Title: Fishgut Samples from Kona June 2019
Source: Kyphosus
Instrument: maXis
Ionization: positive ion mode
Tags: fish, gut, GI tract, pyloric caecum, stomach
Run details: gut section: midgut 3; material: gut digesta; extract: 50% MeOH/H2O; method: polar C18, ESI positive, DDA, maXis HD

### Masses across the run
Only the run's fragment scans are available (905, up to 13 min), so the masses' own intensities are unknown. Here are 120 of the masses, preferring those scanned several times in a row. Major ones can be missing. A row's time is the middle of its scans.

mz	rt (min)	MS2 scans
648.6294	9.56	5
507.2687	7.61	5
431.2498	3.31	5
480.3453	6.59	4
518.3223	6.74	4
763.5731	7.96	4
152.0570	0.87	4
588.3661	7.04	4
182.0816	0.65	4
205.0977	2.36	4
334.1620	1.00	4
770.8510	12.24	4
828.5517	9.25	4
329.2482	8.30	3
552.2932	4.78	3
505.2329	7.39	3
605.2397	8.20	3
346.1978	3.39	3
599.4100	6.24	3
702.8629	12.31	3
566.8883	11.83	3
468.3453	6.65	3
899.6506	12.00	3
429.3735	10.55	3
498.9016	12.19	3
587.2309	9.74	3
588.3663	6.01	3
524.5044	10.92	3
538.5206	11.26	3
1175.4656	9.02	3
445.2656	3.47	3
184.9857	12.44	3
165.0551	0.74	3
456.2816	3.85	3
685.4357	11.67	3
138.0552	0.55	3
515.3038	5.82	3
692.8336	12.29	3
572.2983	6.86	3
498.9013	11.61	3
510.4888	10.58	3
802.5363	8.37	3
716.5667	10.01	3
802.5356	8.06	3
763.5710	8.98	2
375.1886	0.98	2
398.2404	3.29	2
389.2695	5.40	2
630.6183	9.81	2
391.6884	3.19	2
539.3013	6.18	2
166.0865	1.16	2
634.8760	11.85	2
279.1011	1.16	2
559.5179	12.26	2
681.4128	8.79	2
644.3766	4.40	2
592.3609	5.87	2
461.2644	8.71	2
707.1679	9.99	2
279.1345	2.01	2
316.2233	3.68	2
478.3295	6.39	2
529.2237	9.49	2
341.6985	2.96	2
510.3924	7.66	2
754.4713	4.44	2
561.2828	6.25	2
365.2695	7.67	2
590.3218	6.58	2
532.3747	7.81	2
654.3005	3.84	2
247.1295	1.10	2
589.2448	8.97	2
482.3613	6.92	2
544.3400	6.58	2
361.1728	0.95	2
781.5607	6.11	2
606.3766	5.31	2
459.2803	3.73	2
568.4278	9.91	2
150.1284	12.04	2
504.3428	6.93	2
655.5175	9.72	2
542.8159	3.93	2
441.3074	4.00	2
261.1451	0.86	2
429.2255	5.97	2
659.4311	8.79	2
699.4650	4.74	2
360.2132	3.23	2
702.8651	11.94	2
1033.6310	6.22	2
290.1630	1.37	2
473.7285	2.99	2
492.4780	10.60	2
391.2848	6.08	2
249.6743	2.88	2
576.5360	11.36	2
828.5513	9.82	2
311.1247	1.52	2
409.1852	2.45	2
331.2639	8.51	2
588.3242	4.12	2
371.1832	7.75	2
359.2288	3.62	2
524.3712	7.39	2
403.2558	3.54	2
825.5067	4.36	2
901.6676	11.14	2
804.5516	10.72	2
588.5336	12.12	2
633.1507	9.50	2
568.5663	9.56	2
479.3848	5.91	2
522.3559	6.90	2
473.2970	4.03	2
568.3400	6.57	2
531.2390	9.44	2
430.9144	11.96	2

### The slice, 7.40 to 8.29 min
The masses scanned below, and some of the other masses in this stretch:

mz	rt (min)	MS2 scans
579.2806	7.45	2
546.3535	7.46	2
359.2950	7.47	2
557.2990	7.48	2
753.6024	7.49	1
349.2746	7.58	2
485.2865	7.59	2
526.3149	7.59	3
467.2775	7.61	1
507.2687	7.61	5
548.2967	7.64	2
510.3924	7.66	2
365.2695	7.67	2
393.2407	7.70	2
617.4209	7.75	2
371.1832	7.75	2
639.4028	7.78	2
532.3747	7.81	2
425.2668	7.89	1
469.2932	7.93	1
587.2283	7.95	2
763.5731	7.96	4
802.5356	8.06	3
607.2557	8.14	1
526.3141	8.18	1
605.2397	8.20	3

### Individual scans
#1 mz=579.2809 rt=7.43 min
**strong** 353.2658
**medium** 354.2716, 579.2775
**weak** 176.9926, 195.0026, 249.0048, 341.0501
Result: Likely the lipid SQMG 16:0 (C25H48O11S, [M+Na]+). (p = 0.74).
Annotated peaks:
- 353.2658: C19H38NaO4+
- 579.2775: C25H48NaO11S+ precursor

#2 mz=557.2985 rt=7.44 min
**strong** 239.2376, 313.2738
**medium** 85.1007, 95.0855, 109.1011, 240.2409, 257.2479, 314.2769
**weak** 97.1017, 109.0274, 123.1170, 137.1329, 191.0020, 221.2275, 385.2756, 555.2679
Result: Elutes with scan 1, and the two masses fit one molecule, C25H48O11S, as [M+Na]+ there and [M+H]+ here. A weak lead: SQMG 16:0, C25H48O11S, [M+H]+. (p = 0.65).
Annotated peaks:
- 85.1007: C6H13+
- 95.0855: C7H11+
- 97.1017: C7H13+
- 109.1011: C8H13+
- 123.1170: C9H15+
- 137.1329: C10H17+
- 191.0020: C6H7O5S+
- 221.2275: C16H29+
- 239.2376: C16H31O+
- 257.2479: C16H33O2+
- 313.2738: C19H37O3+

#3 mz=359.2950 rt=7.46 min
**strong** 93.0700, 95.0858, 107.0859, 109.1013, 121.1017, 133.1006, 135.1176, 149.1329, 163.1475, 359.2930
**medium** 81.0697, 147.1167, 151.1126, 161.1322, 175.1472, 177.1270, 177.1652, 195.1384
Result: [M+H-H2O]+ of C24H40O3; best candidate, uncertain: Lithocholic acid, CC(CCC(=O)O)C1CCC2C3CCC4CC(O)CCC4(C)C3CCC12C. (p = 0.59). Class: Steroids and steroid derivatives.
Annotated peaks:
- 81.0697: C6H9+
- 93.0700: C7H9+
- 95.0858: C7H11+
- 107.0859: C8H11+
- 109.1013: C8H13+
- 121.1017: C9H13+
- 133.1006: C10H13+
- 135.1176: C10H15+
- 147.1167: C11H15+
- 149.1329: C11H17+
- 151.1126: C10H15O+
- 161.1322: C12H17+
- 163.1475: C12H19+
- 177.1270: C12H17O+
- 195.1384: C12H19O2+
- 359.2930: C24H39O2+ precursor
Structure candidates for C24H40O3 [M+H-H2O]+, most likely first:
- Lithocholic acid, CC(CCC(=O)O)C1CCC2C3CCC4CC(O)CCC4(C)C3CCC12C 0.59
- CC(CCC(=O)O)C1CCC2C3CCC4CCCC(O)C4(C)C3CCC12C 0.04
- 7alpha-Hydroxy-5beta-cholan-24-oic Acid, CC(CCC(=O)O)C1CCC2C3C(O)CC4CCCCC4(C)C3CCC12C 0.03
- not listed 0.34

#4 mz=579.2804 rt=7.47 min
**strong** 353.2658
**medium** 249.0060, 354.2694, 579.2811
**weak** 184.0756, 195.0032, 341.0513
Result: Likely the lipid SQMG 16:0 (C25H48O11S, [M+Na]+). (p = 0.74).
Annotated peaks:
- 249.0060: C8H9O7S+
- 341.0513: C9H18NaO10S+
- 353.2658: C19H38NaO4+
- 579.2811: C25H48NaO11S+ precursor

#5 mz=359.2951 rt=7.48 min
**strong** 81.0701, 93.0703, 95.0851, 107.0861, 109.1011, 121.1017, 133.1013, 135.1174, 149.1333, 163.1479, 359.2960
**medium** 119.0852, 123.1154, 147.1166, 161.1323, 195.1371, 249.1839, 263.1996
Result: [M+H-H2O]+ of C24H40O3; best candidate, uncertain: Lithocholic acid, CC(CCC(=O)O)C1CCC2C3CCC4CC(O)CCC4(C)C3CCC12C. (p = 0.59). Class: Steroids and steroid derivatives.
Annotated peaks:
- 81.0701: C6H9+
- 93.0703: C7H9+
- 95.0851: C7H11+
- 107.0861: C8H11+
- 109.1011: C8H13+
- 119.0852: C9H11+
- 121.1017: C9H13+
- 133.1013: C10H13+
- 135.1174: C10H15+
- 147.1166: C11H15+
- 149.1333: C11H17+
- 161.1323: C12H17+
- 163.1479: C12H19+
- 359.2960: C24H39O2+ precursor
Structure candidates for C24H40O3 [M+H-H2O]+, most likely first:
- Lithocholic acid, CC(CCC(=O)O)C1CCC2C3CCC4CC(O)CCC4(C)C3CCC12C 0.59
- CC(CCC(=O)O)C1CCC2C3CCC4CCCC(O)C4(C)C3CCC12C 0.04
- 7alpha-Hydroxy-5beta-cholan-24-oic Acid, CC(CCC(=O)O)C1CCC2C3C(O)CC4CCCCC4(C)C3CCC12C 0.03
- not listed 0.34

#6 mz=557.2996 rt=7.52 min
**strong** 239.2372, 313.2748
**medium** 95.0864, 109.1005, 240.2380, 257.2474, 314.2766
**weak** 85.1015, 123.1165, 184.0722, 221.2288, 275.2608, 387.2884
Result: Elutes with scan 1, and the two masses fit one molecule, C25H48O11S, as [M+Na]+ there and [M+H]+ here. A weak lead: SQMG 16:0, C25H48O11S, [M+H]+. (p = 0.65).
Annotated peaks:
- 85.1015: C6H13+
- 95.0864: C7H11+
- 109.1005: C8H13+
- 123.1165: C9H15+
- 239.2372: C16H31O+
- 257.2474: C16H33O2+
- 313.2748: C19H37O3+

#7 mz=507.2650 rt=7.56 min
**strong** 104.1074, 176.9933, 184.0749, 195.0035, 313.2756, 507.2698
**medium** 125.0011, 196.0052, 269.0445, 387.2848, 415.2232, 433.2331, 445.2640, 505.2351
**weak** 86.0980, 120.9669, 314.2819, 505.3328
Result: Small ions: 104.1074 C5H14NO+. Possible markers: 104.1074 (choline). No formula scored well. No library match.

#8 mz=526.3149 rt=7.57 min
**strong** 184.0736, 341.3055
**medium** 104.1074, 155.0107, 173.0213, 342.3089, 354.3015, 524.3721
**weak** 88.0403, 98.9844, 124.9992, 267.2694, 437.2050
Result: A weak lead: LPS 18:0, C24H48NO9P, [M+H]+. (p = 0.58).
Annotated peaks:
- 88.0403: C3H6NO2+
- 98.9844: H4O4P+
- 104.1074: C5H14NO+
- 124.9992: C2H6O4P+
- 155.0107: C3H8O5P+
- 173.0213: C3H10O6P+
- 184.0736: C5H15NO4P+
- 267.2694: C18H35O+
- 341.3055: C21H41O3+
- 354.3015: C21H40NO3+

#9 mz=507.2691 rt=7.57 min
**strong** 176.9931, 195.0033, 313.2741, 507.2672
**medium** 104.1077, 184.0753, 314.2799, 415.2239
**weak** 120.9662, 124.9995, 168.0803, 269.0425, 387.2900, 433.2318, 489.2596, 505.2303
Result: Likely the lipid LPG 16:0 (C22H45O9P, [M+Na]+). (p = 0.83).
Annotated peaks:
- 176.9931: C3H7NaO5P+
- 195.0033: C3H9NaO6P+
- 313.2741: C19H37O3+
- 433.2318: C19H39NaO7P+ (C3H6O2 lost)
- 489.2596: C22H43NaO8P+ (H2O lost)
- 507.2672: C22H45NaO9P+ precursor

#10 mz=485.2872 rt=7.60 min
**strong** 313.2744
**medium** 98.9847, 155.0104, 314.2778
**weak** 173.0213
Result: Comes out with scan 9, and together they fit one molecule, C22H45O9P, as [M+Na]+ there and [M+H]+ here. [M+H]+ of LPG 16:0, C22H45O9P; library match, given at the level the spectrum supports. The spectrum gives chain length, not branching or attachment site. Compound class: lysophosphatidylglycerol.
Annotated peaks:
- 155.0104: C3H8O5P+
- 173.0213: C3H10O6P+
- 313.2744: C19H37O3+

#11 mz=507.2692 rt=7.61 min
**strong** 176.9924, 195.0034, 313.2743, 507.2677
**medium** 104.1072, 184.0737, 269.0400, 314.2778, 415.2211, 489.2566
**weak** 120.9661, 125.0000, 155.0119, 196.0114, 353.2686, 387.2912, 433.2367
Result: Likely the lipid LPG 16:0 (C22H45O9P, [M+Na]+). (p = 0.88).
Annotated peaks:
- 176.9924: C3H7NaO5P+
- 195.0034: C3H9NaO6P+
- 313.2743: C19H37O3+
- 415.2211: C19H37NaO6P+ (C3H8O3 lost)
- 433.2367: C21H38O7P+
- 507.2677: C22H45NaO9P+ precursor

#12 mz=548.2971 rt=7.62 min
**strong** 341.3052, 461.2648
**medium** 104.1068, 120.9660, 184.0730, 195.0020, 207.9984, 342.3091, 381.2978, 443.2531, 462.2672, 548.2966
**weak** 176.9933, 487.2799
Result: Appears at about the same time as scan 8, and the two masses fit one molecule, C24H48NO9P, as [M+H]+ there and [M+Na]+ here. A weak lead: LPS 18:0, C24H48NO9P, [M+Na]+. (p = 0.60).
Annotated peaks:
- 104.1068: C5H14NO+
- 176.9933: C3H7NaO5P+
- 207.9984: C3H8NNaO6P+
- 341.3052: C21H41O3+
- 381.2978: C21H42NaO4+
- 443.2531: C21H41NaO6P+
- 487.2799: C23H45NaO7P+ (CH3NO2 lost)
- 548.2966: C24H48NNaO9P+ precursor

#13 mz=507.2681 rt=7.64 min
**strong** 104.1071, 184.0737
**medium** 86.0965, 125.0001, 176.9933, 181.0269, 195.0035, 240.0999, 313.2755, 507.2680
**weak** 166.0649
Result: Small ions: 104.1071 C5H14NO+, 86.0965 C5H12N+. Possible markers: 104.1071 (choline). Formula candidates: C24H40N2NaO8+ 0.16. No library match.

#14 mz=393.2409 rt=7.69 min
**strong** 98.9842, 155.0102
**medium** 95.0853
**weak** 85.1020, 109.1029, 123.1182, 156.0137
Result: Ion formula C19H38O6P+; adduct and structure open. (p = 0.99). Class: Glycerophospholipids.
Annotated peaks:
- 85.1020: C6H13+
- 95.0853: C7H11+
- 98.9842: H4O4P+
- 155.0102: C3H8O5P+

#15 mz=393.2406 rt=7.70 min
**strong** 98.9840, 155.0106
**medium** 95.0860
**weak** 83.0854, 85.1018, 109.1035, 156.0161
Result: Ion formula C19H38O6P+; adduct and structure open. (p = 0.99). Class: Glycerophospholipids.
Annotated peaks:
- 83.0854: C6H11+
- 85.1018: C6H13+
- 95.0860: C7H11+
- 98.9840: H4O4P+
- 155.0106: C3H8O5P+

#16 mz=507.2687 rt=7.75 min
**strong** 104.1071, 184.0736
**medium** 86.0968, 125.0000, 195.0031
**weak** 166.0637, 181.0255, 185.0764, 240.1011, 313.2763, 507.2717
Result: Small ions: 104.1071 C5H14NO+, 86.0968 C5H12N+. Possible markers: 104.1071 (choline). Formula candidates: C24H40N2NaO8+ 0.18. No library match.

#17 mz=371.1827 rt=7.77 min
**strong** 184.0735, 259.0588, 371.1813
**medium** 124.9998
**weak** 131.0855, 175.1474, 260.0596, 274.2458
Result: Small ions: 131.0855 C10H11+. Formula candidates: C15H32O8P+ 0.20. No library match.

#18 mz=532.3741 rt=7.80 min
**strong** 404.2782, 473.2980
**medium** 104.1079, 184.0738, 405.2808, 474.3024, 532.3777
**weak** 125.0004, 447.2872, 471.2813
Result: Ion formula C26H56NNaO6P+; adduct and structure open. A better scan would help confirm this.

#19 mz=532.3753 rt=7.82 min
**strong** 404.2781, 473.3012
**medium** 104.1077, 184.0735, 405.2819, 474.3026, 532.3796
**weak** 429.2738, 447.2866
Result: Ion formula C26H56NNaO6P+; adduct and structure open. A better scan would help confirm this.

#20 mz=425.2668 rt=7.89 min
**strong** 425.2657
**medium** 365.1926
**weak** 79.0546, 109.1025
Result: Ion formula C25H38NaO4+; adduct and structure open. This ion alone may not settle the call.

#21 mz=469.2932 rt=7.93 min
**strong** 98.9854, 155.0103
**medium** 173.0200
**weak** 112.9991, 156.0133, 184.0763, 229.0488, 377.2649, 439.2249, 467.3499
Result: A weak lead: LPG O-16:1, C22H45O8P, [M+H]+. This ion alone may not settle the call. (p = 0.63).
Annotated peaks:
- 112.9991: CH6O4P+
- 155.0103: C3H8O5P+
- 229.0488: C6H14O7P+

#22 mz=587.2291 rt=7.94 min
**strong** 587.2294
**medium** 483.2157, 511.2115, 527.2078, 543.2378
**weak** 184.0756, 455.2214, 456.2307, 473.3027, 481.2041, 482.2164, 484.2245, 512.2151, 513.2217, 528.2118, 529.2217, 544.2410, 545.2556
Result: Tentative composition C35H31N4O5+. This ion alone may not settle the call.

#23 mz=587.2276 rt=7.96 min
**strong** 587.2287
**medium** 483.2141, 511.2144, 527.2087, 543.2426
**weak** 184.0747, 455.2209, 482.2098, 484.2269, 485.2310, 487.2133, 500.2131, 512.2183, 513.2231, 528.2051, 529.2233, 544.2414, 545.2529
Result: Losses from the precursor: C2H4O2 to 527.2087. No formula scored well. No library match.

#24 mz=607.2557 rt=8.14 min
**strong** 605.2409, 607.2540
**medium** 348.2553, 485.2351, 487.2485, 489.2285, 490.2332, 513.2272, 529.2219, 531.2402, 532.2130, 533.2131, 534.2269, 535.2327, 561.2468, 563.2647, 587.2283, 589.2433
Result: C35H35N4O6+; most likely C35H34N4O6 as [M+H]+. No structure assigned. (p = 0.97). Class: Tetrapyrroles and derivatives.
Annotated peaks:
- 531.2402: C33H31N4O3+ (C2H4O3 lost)
- 532.2130: C34H30NO5+ (CH5N3O lost)
- 534.2269: C34H32NO5+ (CH3N3O lost)
- 563.2647: C34H35N4O4+ (CO2 lost)
- 589.2433: C35H33N4O5+ (H2O lost)
- 607.2540: C35H35N4O6+ precursor
Structure candidates for C35H34N4O6 [M+H]+, most likely first:
- C=Cc1c(C)c2cc3nc(cc4[nH]c(cc5nc(cc1[nH]2)C(C)=C5CCC(=O)O)c(C)c4C=CC(=O)O)C(CCC(=O)O)=C3C 0.29
- C=CC1=C(C)C2=NC1=CC1=NC(=CC3=NC(=C(CC(=O)OC)C4=NC(=C2)C(C)=C4CCC(=O)O)C(C(=O)O)=C3C)C(CC)=C1C (in silico) 0.05
- not listed 0.66

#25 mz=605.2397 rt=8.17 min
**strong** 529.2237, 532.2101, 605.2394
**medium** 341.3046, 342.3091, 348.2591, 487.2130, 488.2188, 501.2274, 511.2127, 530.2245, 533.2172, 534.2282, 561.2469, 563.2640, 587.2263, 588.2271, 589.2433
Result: C35H33N4O6+; most likely C35H32N4O6 as [M+H]+. No structure assigned.

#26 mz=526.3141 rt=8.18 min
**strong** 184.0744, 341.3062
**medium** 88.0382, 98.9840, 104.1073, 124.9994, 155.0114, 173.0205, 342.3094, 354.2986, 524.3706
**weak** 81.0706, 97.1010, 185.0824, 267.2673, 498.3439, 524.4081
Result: A weak lead: LPS 18:0, C24H48NO9P, [M+H]+. (p = 0.57).
Annotated peaks:
- 81.0706: C6H9+
- 97.1010: C7H13+
- 98.9840: H4O4P+
- 104.1073: C5H14NO+
- 124.9994: C2H6O4P+
- 155.0114: C3H8O5P+
- 173.0205: C3H10O6P+
- 184.0744: C5H15NO4P+
- 341.3062: C21H41O3+

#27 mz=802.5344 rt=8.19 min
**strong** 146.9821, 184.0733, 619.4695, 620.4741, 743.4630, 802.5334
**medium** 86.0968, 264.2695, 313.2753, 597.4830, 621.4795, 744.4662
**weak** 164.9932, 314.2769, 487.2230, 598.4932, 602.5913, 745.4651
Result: Ion formula C44H78NNaO8P+; adduct and structure open. (p = 0.94). Class: Glycerophospholipids.
Annotated peaks:
- 86.0968: C5H12N+
- 146.9821: C2H5NaO4P+
- 164.9932: C2H7NaO5P+
- 264.2695: C18H34N+
- 313.2753: C19H37O3+
- 487.2230: C25H37NaO6P+
- 598.4932: C33H70NNaO4P+
- 602.5913: C40H76NO2+
- 743.4630: C41H69NaO8P+ (C3H9N lost)
- 802.5334: C44H78NNaO8P+ precursor

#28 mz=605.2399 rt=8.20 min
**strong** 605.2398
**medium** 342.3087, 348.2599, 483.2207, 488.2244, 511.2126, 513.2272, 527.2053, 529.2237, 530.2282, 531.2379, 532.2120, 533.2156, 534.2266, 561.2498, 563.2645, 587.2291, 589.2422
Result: C35H33N4O6+; most likely C35H32N4O6 as [M+H]+. No structure assigned.

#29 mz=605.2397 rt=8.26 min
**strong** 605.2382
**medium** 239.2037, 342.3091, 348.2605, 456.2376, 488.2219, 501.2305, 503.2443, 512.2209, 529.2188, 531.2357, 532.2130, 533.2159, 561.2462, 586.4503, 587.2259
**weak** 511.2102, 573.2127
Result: Tentative composition C35H33N4O6+. A better scan would help confirm this.

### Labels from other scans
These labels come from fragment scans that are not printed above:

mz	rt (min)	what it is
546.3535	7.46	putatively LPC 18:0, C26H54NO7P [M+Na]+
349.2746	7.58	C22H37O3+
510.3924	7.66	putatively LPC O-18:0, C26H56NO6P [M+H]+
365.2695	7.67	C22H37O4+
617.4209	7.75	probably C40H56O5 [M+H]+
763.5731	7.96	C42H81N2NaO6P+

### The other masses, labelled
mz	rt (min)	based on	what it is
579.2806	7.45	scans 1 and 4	likely SQMG 16:0, C25H48O11S [M+Na]+
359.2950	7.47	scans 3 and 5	tentatively Lithocholic acid, C24H40O3 [M+H-H2O]+
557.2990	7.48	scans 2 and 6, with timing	probably [M+H]+ of the molecule that gives 579.2806 (likely SQMG 16:0)
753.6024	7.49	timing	probably [2M+H]+ of the molecule that gives 359.2950 (tentatively Lithocholic acid)
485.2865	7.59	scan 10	putatively LPG 16:0, C22H45O9P [M+H]+
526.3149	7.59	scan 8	tentatively LPS 18:0, C24H48NO9P [M+H]+
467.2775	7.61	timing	probably [M+H-H2O]+ of the molecule that gives 485.2865 (putatively LPG 16:0)
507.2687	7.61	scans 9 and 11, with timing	probably [M+Na]+ of the molecule that gives 485.2865 (putatively LPG 16:0)
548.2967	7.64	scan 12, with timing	probably [M+Na]+ of the molecule that gives 526.3149 (tentatively LPS 18:0)
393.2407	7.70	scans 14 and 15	C19H38O6P+
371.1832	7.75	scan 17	not assigned
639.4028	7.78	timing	probably [M+Na]+ of the molecule that gives 617.4209 (C40H56O5)
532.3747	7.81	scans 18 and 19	probably C26H56NNaO6P+
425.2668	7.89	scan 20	probably C25H38NaO4+
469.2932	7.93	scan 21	tentatively LPG O-16:1, C22H45O8P [M+H]+
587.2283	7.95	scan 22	tentatively C35H31N4O5+
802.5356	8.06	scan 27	C44H78NNaO8P+
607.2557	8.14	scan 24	probably C35H34N4O6 [M+H]+
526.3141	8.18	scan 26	tentatively LPS 18:0, C24H48NO9P [M+H]+
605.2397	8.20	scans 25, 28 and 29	probably C35H32N4O6 [M+H]+

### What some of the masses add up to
- At 7.45 min, 2 masses probably come from one molecule, likely SQMG 16:0 (C25H48O11S): 579.2806 [M+Na]+ and 557.2990 [M+H]+.
- At 7.47 min, 2 masses probably come from one molecule, tentatively Lithocholic acid (C24H40O3): 359.2950 [M+H-H2O]+ and 753.6024 [2M+H]+.
- At 7.59 min, 3 masses probably come from one molecule, putatively LPG 16:0 (C22H45O9P): 485.2865 [M+H]+, 507.2687 [M+Na]+ and 467.2775 [M+H-H2O]+.
- At 7.59 min, 2 masses probably come from one molecule, tentatively LPS 18:0 (C24H48NO9P): 526.3149 [M+H]+ and 548.2967 [M+Na]+.
- At 7.75 min, 2 masses probably come from one molecule, C40H56O5: 617.4209 [M+H]+ and 639.4028 [M+Na]+.